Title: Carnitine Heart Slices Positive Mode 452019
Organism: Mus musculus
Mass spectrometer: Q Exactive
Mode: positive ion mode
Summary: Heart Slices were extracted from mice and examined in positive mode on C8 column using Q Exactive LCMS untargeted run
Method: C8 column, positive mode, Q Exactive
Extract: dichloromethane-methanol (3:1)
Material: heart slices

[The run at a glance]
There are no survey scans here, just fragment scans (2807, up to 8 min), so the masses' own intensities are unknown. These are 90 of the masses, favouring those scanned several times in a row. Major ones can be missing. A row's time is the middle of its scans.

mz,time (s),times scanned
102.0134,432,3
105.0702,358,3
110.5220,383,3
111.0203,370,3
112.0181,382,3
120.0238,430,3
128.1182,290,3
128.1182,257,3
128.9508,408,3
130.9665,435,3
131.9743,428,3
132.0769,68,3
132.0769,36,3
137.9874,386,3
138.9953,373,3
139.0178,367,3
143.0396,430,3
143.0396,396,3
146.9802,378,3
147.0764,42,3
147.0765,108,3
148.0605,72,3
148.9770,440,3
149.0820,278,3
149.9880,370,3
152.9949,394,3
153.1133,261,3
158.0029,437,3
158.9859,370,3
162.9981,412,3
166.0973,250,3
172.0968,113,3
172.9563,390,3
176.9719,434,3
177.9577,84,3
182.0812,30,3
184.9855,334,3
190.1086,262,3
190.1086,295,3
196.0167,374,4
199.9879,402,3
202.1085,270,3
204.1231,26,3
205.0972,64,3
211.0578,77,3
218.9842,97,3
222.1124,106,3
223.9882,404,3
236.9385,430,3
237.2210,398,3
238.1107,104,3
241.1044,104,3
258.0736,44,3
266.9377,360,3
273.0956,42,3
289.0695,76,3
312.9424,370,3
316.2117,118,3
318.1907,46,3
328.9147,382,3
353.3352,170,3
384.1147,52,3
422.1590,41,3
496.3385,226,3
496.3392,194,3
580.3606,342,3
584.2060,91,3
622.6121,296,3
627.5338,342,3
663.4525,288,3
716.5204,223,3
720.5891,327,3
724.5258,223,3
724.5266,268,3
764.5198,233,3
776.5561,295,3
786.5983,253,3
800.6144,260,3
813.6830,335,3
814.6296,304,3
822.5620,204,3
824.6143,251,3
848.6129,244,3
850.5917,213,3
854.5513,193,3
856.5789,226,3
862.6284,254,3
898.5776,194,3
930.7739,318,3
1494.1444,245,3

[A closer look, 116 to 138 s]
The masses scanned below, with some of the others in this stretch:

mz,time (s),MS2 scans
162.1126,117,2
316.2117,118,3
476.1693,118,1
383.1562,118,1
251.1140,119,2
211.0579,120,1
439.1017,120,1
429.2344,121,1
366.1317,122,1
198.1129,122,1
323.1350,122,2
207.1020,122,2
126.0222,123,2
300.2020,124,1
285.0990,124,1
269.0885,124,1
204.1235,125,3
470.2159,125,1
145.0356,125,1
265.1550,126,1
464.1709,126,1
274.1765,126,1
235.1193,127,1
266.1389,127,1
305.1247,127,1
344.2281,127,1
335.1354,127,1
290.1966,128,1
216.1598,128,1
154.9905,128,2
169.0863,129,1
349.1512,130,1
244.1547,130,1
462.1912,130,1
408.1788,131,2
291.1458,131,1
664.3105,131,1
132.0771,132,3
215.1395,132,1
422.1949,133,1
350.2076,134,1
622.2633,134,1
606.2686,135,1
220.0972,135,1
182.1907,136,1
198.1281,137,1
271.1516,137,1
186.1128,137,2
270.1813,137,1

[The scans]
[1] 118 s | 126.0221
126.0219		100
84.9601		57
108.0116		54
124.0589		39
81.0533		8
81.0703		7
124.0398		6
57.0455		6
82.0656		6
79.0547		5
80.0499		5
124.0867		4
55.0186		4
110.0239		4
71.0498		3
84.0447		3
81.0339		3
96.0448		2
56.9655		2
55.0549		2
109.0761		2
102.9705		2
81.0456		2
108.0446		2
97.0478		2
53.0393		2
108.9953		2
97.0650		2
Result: Neutral losses: H2O to 108.0116. Composition C2H8NO3S+; not identified further.

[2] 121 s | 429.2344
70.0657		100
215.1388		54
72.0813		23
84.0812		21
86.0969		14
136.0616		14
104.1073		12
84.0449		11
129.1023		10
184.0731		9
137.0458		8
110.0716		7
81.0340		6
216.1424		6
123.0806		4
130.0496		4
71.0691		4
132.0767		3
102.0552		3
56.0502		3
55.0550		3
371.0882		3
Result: Peaks explained: 215.1388 C10H19N2O3+, 84.0812 C5H10N+, 72.0813 C4H10N+, 70.0657 C4H8N+. Likely formula C19H32N4O7 ([M+H]+, ion C19H33N4O7+).

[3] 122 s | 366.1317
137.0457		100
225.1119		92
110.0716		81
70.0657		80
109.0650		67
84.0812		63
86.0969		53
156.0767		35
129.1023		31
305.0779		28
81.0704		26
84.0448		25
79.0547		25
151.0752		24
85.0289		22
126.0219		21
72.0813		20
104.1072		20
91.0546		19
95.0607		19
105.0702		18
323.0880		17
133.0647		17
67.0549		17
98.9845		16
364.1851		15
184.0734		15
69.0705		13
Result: By mass alone: 110.0716 C5H8N3+, 109.0650 C7H9O+, 86.0969 C5H12N+, 84.0812 C5H10N+, 70.0657 C4H8N+. Possible markers: 110.0716 (histidine immonium), 84.0812 (lysine or pipecolate immonium), 70.0657 (proline immonium). No confident formula. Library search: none.

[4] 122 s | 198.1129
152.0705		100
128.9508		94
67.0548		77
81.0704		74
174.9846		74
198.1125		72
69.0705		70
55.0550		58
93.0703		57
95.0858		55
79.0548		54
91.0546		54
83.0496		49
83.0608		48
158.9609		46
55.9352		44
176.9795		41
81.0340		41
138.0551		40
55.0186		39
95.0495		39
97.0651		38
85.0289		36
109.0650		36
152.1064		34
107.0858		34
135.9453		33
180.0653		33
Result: Neutral losses: C5H7NO3 to 69.0705. Fragment formulas: 152.0705 C8H10NO2+, 81.0704 C6H9+, 69.0705 C5H9+, 67.0548 C5H7+. Best ion formula, uncertain: C10H16NO3+.

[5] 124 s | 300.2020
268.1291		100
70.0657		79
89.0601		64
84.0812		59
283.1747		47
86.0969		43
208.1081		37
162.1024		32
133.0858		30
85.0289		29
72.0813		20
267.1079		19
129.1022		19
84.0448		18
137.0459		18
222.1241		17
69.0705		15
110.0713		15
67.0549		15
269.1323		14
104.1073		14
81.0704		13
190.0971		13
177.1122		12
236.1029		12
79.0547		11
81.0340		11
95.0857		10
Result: Best ion formula, uncertain: C12H30NO7+. A better scan would help confirm this.

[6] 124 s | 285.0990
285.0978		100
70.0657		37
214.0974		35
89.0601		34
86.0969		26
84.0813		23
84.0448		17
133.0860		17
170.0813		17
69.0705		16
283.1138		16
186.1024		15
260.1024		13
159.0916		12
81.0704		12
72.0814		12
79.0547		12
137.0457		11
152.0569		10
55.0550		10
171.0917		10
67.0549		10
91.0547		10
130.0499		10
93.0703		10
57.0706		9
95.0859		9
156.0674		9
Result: By mass alone: 89.0601 C4H9O2+, 86.0969 C5H12N+, 84.0813 C5H10N+, 84.0448 C4H6NO+, 70.0657 C4H8N+. Possible markers: 89.0601 (polyethylene glycol unit), 86.0969 (leucine or isoleucine immonium), 84.0813 (lysine or pipecolate immonium). Formula candidates: C14H13N4O3+, score 0.09. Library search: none.

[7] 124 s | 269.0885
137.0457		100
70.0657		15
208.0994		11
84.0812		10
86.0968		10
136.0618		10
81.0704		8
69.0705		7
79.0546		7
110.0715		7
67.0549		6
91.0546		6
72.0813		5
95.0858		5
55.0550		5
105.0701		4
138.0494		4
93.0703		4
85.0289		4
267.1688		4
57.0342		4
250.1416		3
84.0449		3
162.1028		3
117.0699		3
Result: Assigned ions: 84.0812 C5H10N+, 81.0704 C6H9+, 70.0657 C4H8N+. [M+H]+ of C10H12N4O5; best candidate, uncertain: Allopurinol riboside, OCC1OC(n2ncc3c(O)ncnc32)C(O)C1O.
Structure candidates for C10H12N4O5 [M+H]+, most likely first:
  Allopurinol riboside, OCC1OC(n2ncc3c(O)ncnc32)C(O)C1O: 66%
  Inosine, O=c1nc[nH]c2c1ncn2C1OC(CO)C(O)C1O: 20%
  other: 14%

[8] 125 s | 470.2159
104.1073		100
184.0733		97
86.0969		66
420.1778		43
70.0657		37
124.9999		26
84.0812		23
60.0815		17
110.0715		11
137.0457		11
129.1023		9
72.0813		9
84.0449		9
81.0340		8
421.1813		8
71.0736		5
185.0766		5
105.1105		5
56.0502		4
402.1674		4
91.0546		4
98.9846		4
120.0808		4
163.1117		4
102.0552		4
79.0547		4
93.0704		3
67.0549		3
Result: Best ion formula, uncertain: C19H37NO10P+. A better scan would help confirm this.

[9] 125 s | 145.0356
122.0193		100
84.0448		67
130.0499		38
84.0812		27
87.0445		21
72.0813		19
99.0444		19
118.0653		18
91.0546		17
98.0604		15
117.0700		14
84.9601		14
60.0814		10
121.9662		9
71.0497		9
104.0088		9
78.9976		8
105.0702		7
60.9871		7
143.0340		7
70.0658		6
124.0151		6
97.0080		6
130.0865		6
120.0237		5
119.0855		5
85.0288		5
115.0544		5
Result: By mass alone: 99.0444 C5H7O2+, 87.0445 C4H7O2+, 85.0288 C4H5O2+, 84.0448 C4H6NO+, 71.0497 C4H7O+. Possible markers: 84.0448 (glutamate or glutamine fragment). No confident formula. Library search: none.

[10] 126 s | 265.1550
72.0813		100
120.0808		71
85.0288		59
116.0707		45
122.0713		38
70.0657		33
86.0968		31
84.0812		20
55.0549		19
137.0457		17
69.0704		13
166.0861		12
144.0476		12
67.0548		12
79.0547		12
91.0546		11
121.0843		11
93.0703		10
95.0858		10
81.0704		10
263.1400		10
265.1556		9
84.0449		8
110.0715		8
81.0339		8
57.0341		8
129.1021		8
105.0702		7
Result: Assigned product ions: 120.0808 C8H10N+, 116.0707 C5H10NO2+, 86.0968 C5H12N+, 85.0288 C4H5O2+, 72.0813 C4H10N+, 70.0657 C4H8N+. Tentatively Valylphenylalanine, CC(C)C(N)C(=O)NC(Cc1ccccc1)C(=O)O or a related isomer (C14H20N2O3, [M+H]+). Likely class: Carboxylic acids and derivatives.
Structure candidates for C14H20N2O3 [M+H]+, most likely first:
  Valylphenylalanine, CC(C)C(N)C(=O)NC(Cc1ccccc1)C(=O)O: 24%
  other: 76%

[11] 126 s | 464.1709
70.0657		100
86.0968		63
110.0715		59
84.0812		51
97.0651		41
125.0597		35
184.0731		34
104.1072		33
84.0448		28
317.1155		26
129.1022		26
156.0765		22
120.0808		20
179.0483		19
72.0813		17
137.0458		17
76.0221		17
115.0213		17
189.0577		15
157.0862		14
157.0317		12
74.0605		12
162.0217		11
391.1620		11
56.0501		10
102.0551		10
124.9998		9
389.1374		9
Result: By mass alone: 110.0715 C5H8N3+, 97.0651 C6H9O+, 86.0968 C5H12N+, 84.0812 C5H10N+, 70.0657 C4H8N+. Possible markers: 110.0715 (histidine immonium), 84.0812 (lysine or pipecolate immonium), 70.0657 (proline immonium). No confident formula. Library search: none.

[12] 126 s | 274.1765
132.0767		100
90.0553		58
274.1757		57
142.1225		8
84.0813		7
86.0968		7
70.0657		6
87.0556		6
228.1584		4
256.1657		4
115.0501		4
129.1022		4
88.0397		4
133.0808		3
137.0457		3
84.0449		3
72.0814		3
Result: Formula candidates: C12H24N3O4+, score 0.63. If right, neutral C12H23N3O4, [M+H]+. Under C12H24N3O4+: peaks explained: 132.0767 C4H10N3O2+, 90.0553 C3H8NO2+. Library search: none.

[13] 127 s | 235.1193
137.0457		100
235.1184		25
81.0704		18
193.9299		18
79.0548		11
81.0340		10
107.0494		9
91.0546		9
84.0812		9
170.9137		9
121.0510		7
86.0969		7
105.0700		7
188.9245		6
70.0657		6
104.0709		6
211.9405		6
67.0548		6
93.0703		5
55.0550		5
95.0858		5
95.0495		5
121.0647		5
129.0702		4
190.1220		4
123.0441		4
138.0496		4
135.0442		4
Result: Best ion formula, uncertain: C11H15N4O2+. The call may need more than this one scan.
Structure candidates for C11H14N4O2 [M+H]+, most likely first:
  Cyclo(his-pro), O=C1C(Cc2cnc[nH]2)N=C(O)C2CCCN12: 41%
  other: 59%

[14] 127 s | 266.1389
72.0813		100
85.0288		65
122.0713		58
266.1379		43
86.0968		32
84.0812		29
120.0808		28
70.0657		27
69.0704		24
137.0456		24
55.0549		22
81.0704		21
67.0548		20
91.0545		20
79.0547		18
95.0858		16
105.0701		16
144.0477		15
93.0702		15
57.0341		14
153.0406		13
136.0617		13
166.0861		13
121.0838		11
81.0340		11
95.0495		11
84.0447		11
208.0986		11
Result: Neutral losses: C6H10O4 to 120.0808. Best ion formula, uncertain: C14H20NO4+. The call may need more than this one scan.

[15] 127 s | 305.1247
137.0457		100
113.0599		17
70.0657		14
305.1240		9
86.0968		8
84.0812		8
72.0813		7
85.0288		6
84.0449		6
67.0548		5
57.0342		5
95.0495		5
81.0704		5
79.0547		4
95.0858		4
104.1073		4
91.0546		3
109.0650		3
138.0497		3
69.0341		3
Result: By mass alone: 113.0599 C6H9O2+, 86.0968 C5H12N+, 84.0812 C5H10N+, 72.0813 C4H10N+, 70.0657 C4H8N+. Formula candidates: C14H17N4O4+, score 0.11. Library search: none.

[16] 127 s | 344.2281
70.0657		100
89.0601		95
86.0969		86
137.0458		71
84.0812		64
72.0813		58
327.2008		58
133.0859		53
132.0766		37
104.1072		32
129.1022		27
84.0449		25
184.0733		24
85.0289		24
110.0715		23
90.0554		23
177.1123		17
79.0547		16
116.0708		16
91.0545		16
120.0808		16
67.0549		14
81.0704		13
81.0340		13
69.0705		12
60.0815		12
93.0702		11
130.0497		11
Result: Composition C14H34NO8+; not identified further. Likely class: Organooxygen compounds. A better scan would help confirm this.

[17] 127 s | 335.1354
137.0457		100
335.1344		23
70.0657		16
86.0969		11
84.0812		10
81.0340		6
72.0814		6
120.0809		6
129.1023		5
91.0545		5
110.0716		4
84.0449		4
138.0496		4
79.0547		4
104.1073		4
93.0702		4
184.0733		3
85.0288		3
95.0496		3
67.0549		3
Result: By mass alone: 86.0969 C5H12N+, 84.0812 C5H10N+, 81.0340 C5H5O+, 72.0814 C4H10N+, 70.0657 C4H8N+. Possible markers: 70.0657 (proline immonium). Formula candidates: C15H19N4O5+, score 0.14. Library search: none.

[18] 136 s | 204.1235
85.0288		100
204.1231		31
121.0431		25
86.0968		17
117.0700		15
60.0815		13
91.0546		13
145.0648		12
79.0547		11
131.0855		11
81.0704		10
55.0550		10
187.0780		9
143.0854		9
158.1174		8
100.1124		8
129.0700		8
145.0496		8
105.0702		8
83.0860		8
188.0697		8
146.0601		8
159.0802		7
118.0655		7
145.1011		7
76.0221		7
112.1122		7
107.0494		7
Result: Assigned product ions: 86.0968 C5H12N+, 85.0288 C4H5O2+. Composition C9H18NO4+; not identified further.

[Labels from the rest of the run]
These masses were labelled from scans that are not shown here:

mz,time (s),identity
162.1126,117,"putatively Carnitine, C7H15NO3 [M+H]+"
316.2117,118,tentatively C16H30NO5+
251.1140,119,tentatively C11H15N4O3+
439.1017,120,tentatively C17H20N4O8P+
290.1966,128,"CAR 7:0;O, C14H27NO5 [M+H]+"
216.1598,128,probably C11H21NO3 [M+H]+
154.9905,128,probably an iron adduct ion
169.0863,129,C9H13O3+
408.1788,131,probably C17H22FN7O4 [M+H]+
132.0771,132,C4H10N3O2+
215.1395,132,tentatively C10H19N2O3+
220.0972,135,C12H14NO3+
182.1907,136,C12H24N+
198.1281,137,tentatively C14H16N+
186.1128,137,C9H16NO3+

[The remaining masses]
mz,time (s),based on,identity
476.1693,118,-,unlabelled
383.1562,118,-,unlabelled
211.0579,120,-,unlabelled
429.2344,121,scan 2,probably C19H32N4O7 [M+H]+
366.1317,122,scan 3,unlabelled
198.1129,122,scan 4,tentatively C10H16NO3+
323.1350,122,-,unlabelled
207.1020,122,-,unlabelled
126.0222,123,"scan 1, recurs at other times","probably C2H8NO3S+ (perhaps background, or a peak's tail)"
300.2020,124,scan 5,tentatively C12H30NO7+
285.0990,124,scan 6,unlabelled
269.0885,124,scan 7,"tentatively Allopurinol riboside, C10H12N4O5 [M+H]+"
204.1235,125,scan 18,C9H18NO4+
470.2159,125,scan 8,tentatively C19H37NO10P+
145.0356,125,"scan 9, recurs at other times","unlabelled (perhaps background, or a peak's tail)"
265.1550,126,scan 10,"tentatively Valylphenylalanine or an isomer, C14H20N2O3 [M+H]+"
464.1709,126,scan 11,unlabelled
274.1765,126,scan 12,unlabelled
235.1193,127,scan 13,tentatively C11H15N4O2+
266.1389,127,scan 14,tentatively C14H20NO4+
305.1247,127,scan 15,unlabelled
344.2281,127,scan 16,probably C14H34NO8+
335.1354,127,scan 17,unlabelled
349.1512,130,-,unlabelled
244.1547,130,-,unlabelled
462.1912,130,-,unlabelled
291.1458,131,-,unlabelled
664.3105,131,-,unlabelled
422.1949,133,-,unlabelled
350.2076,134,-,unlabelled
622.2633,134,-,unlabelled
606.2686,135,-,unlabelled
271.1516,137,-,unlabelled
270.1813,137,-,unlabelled